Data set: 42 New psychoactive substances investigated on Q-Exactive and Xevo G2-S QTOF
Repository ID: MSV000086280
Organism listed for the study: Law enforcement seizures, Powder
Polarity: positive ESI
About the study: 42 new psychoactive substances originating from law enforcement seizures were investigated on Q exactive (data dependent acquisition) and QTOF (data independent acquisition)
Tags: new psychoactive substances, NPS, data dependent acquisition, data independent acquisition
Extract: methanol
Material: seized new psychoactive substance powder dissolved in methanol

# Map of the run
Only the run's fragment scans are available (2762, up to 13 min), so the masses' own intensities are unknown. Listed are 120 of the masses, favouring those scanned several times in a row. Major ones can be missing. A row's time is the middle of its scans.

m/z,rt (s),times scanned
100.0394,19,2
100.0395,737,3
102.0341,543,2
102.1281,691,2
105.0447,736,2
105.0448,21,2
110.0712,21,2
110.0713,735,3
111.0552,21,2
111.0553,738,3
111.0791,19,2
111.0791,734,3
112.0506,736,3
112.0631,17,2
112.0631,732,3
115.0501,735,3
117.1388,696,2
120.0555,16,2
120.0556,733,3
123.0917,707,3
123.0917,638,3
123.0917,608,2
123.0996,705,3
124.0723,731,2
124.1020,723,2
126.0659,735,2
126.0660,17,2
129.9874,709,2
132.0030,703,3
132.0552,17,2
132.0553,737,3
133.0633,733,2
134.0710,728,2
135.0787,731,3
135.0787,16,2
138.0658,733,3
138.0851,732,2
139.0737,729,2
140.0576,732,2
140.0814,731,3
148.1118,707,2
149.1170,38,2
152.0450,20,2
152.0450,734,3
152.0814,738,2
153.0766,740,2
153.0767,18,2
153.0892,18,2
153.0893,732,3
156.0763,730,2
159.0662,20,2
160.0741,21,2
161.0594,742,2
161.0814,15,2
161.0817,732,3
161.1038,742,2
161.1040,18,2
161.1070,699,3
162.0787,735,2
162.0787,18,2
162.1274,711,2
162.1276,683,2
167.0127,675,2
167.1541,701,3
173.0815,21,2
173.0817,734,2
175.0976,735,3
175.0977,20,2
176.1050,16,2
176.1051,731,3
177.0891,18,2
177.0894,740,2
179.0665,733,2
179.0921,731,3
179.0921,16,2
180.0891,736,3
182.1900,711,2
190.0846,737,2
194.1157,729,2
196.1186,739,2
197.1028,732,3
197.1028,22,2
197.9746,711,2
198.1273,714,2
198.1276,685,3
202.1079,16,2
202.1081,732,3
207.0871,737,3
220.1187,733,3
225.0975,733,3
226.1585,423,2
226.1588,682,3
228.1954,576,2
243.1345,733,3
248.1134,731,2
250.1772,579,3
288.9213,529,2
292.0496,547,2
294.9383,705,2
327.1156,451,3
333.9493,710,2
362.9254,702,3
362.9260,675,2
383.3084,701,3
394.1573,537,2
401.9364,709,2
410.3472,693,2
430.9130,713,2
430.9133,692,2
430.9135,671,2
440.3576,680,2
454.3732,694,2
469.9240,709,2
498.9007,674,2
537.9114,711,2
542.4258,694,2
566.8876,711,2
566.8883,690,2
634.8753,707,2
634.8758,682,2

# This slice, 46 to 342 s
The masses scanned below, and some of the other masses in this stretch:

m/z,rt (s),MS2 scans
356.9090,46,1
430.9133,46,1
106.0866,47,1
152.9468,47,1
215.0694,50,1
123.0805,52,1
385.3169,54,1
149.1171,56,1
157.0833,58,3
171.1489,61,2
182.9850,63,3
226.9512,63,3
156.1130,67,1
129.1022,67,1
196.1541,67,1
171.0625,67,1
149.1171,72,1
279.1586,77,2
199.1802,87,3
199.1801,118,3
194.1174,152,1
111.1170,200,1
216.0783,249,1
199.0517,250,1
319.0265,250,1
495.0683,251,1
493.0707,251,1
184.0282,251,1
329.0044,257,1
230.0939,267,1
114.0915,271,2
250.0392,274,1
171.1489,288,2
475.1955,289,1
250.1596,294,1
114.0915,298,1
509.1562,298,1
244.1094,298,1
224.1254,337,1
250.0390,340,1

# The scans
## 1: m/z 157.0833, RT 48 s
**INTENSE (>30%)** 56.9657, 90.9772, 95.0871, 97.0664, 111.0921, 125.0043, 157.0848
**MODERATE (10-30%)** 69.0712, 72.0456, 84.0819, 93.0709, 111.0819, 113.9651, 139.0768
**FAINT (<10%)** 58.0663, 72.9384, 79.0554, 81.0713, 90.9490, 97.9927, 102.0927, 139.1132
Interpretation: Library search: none. No formula scored well. Fragments with one fitting formula: 111.0921 C6H11N2+.

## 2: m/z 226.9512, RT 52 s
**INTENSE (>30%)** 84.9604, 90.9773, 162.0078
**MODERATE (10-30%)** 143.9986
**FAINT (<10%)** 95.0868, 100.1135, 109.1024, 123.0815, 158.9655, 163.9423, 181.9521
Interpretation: Reads as salt cluster ion.

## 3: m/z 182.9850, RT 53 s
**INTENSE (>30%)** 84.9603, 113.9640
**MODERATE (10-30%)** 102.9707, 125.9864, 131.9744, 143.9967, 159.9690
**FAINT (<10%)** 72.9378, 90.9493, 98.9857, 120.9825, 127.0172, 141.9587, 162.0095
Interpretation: Reads as inorganic or metal-containing ion. A better scan would help confirm this.

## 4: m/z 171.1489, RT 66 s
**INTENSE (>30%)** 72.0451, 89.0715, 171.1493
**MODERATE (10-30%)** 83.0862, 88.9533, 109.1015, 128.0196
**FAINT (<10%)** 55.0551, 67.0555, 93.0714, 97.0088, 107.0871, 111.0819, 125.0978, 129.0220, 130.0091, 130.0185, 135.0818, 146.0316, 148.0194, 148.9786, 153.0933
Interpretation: C9H19N2O+; most likely C9H18N2O as [M+H]+. No structure assigned.

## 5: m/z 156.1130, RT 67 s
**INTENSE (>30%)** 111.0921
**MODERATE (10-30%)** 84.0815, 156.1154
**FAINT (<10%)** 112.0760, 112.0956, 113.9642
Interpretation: C7H14N3O+; most likely C7H13N3O as [M+H]+. No structure assigned. Likely class: Carboxylic acids and derivatives.

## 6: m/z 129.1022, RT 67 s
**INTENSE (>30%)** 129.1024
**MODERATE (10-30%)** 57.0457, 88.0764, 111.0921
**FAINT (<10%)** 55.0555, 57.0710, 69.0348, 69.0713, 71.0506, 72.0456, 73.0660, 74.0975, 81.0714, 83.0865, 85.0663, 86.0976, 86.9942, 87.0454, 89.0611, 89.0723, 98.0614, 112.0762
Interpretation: Ion formula C6H13N2O+; adduct and structure open.

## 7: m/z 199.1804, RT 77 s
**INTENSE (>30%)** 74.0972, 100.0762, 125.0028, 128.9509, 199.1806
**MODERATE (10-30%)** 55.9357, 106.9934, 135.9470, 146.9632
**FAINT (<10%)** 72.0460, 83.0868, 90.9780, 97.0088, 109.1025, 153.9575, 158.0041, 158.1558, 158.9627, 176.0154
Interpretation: C11H23N2O+; most likely C11H22N2O as [M+H]+. No structure assigned. Likely class: Organic carbonic acids and derivatives.
Ranked candidates for C11H22N2O [M+H]+: 3-cyclohexyl-1,1-diethylurea, CCN(CC)C(=O)NC1CCCCC1, p=45%; not listed, p=55%

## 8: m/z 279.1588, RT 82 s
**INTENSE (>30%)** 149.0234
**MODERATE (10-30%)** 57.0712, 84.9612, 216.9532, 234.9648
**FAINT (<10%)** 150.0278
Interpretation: C16H23O4+; most likely C16H22O4 as [M+H]+. No structure assigned. Likely class: Benzene and substituted derivatives.

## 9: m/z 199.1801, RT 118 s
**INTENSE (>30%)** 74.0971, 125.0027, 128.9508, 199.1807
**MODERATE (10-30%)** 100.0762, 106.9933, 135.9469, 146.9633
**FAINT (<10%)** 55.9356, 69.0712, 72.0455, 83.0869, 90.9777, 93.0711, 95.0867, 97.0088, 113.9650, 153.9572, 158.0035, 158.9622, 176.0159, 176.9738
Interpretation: C11H23N2O+; most likely C11H22N2O as [M+H]+. No structure assigned. Likely class: Organic carbonic acids and derivatives.
Ranked candidates for C11H22N2O [M+H]+: 3-cyclohexyl-1,1-diethylurea, CCN(CC)C(=O)NC1CCCCC1, p=45%; not listed, p=55%

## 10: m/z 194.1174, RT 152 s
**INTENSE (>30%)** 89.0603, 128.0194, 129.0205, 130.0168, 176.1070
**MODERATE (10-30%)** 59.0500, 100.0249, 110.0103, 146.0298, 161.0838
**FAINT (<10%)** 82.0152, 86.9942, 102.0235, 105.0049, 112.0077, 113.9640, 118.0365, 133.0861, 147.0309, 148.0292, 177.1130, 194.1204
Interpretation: Tentative composition C11H16NO2+. Some main peaks are unassigned, so the spectrum may be mixed.

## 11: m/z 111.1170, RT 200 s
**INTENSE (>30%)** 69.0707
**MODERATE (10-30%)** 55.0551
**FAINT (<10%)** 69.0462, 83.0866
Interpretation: Ion formula C8H15+; adduct and structure open.

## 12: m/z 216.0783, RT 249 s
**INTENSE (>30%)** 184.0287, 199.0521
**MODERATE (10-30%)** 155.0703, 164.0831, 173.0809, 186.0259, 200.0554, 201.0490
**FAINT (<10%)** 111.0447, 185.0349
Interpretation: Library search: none. Candidate ion formulas, none certain: C11H10N3O2+, score 0.73; C10H15ClNO2+, score 0.14. The first would be C11H9N3O2 as [M+H]+. Losses from the precursor: NH3 to 199.0521.

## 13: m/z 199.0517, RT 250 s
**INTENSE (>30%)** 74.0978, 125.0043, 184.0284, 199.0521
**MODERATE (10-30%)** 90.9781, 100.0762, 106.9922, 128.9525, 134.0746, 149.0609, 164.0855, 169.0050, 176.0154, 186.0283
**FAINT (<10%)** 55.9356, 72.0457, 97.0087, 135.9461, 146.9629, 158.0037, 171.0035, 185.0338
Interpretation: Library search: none. No formula scored well.

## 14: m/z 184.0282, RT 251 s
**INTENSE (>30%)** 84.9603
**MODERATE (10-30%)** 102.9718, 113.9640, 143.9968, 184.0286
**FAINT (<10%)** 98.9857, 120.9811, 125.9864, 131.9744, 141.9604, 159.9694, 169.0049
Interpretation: Reads as inorganic or metal-containing ion.

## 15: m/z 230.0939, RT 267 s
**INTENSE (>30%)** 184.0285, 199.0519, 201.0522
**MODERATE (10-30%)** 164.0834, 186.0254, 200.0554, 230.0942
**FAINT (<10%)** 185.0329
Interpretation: C11H17ClNO2+; most likely C11H16ClNO2 as [M+H]+. No structure assigned. Likely class: Benzene and substituted derivatives.
Ranked candidates for C11H16ClNO2 [M+H]+: 2-(4-chloro-2,5-dimethoxyphenyl)-N-methylethanamine, CNCCc1cc(OC)c(Cl)cc1OC (in silico), p=11%; not listed, p=89%

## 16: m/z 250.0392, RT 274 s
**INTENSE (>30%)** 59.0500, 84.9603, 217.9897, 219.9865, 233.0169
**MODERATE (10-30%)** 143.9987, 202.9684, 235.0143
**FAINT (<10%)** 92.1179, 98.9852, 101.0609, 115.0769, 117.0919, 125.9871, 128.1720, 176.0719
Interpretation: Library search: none. No formula scored well. Fragments with one fitting formula: 115.0769 C6H11O2+, 59.0500 C3H7O+.

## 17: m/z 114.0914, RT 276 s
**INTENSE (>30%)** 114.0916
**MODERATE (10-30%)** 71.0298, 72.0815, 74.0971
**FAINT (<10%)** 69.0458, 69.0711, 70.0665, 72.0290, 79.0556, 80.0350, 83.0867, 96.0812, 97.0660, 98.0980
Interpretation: C6H12NO+; most likely C6H11NO as [M+H]+. No structure assigned.
Ranked candidates for C6H11NO [M+H]+: Caprolactam, OC1=NCCCCC1, p=39%; azepan-4-one, O=C1CCCNCC1, p=3%; 2-Acetylpyrrolidine, CC(=O)C1CCCN1, p=3%; not listed, p=55%

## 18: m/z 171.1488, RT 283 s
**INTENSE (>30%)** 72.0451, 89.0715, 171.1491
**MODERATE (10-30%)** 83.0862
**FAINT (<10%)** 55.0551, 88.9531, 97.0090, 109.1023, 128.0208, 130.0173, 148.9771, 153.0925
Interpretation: C9H19N2O+; most likely C9H18N2O as [M+H]+. No structure assigned.
Ranked candidates for C9H18N2O [M+H]+: 3-Cyclohexyl-1,1-dimethylurea, CN(C)C(=O)NC1CCCCC1, p=49%; not listed, p=51%

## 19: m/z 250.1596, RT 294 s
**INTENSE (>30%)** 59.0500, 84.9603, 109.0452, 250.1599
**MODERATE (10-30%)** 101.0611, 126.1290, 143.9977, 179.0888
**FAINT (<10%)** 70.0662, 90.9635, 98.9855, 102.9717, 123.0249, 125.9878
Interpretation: Ion formula C15H21FNO+; adduct and structure open. Likely class: Organooxygen compounds.

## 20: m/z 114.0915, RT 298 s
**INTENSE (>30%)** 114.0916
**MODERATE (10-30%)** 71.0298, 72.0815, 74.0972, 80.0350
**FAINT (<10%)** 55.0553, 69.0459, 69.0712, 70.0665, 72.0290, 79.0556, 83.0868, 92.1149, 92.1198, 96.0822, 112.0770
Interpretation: C6H12NO+; most likely C6H11NO as [M+H]+. No structure assigned.
Ranked candidates for C6H11NO [M+H]+: Caprolactam, OC1=NCCCCC1, p=39%; azepan-4-one, O=C1CCCNCC1, p=3%; 2-Acetylpyrrolidine, CC(=O)C1CCCN1, p=3%; not listed, p=55%

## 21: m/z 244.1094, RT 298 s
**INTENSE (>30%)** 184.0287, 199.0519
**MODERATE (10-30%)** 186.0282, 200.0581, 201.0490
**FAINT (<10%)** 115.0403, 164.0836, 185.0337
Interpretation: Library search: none. Candidate ion formulas, none certain: C11H19NO3P+, score 0.46; C13H14N3O2+, score 0.24; C12H19ClNO2+, score 0.09. Losses from the precursor: C2H7N to 199.0519.

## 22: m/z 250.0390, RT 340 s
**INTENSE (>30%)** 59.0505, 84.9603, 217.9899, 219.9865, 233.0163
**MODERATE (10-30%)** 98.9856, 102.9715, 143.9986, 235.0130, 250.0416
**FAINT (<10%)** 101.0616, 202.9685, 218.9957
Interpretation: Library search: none. No formula scored well. Fragments with one fitting formula: 101.0616 C5H9O2+, 59.0505 C3H7O+.

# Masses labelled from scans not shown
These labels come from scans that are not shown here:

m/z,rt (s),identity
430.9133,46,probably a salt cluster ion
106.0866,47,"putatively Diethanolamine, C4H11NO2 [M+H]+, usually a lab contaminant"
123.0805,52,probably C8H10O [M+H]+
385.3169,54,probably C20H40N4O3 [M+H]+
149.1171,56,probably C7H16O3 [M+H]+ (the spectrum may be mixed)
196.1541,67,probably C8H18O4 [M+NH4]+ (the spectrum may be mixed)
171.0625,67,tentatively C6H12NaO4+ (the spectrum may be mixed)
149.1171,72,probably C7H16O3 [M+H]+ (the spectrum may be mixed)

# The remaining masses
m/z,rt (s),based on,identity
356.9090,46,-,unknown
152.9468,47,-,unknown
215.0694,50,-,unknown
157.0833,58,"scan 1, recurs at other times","unknown (perhaps background, or a peak's tail)"
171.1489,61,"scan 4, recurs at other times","probably C9H18N2O [M+H]+ (perhaps background, or a peak's tail)"
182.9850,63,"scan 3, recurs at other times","probably an inorganic or metal-containing ion (perhaps background, or a peak's tail)"
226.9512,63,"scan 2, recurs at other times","probably a salt cluster ion (perhaps background, or a peak's tail)"
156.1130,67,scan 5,probably C7H13N3O [M+H]+
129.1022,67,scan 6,C6H13N2O+
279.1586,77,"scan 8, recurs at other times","probably C16H22O4 [M+H]+ (perhaps background, or a peak's tail)"
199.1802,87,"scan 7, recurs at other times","probably C11H22N2O [M+H]+ (perhaps background, or a peak's tail)"
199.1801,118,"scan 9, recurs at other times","probably C11H22N2O [M+H]+ (perhaps background, or a peak's tail)"
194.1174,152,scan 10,tentatively C11H16NO2+ (the spectrum may be mixed)
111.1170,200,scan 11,C8H15+
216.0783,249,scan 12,unknown
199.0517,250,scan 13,unknown
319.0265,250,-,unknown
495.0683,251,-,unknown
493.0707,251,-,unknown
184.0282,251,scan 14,probably an inorganic or metal-containing ion
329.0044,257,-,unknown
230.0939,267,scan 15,probably C11H16ClNO2 [M+H]+
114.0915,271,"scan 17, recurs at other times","probably C6H11NO [M+H]+ (perhaps background, or a peak's tail)"
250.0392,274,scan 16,unknown
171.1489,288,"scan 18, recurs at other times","probably C9H18N2O [M+H]+ (perhaps background, or a peak's tail)"
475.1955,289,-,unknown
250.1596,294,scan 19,C15H21FNO+
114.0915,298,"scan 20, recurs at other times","probably C6H11NO [M+H]+ (perhaps background, or a peak's tail)"
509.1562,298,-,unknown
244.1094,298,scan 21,unknown
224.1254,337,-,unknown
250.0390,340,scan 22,unknown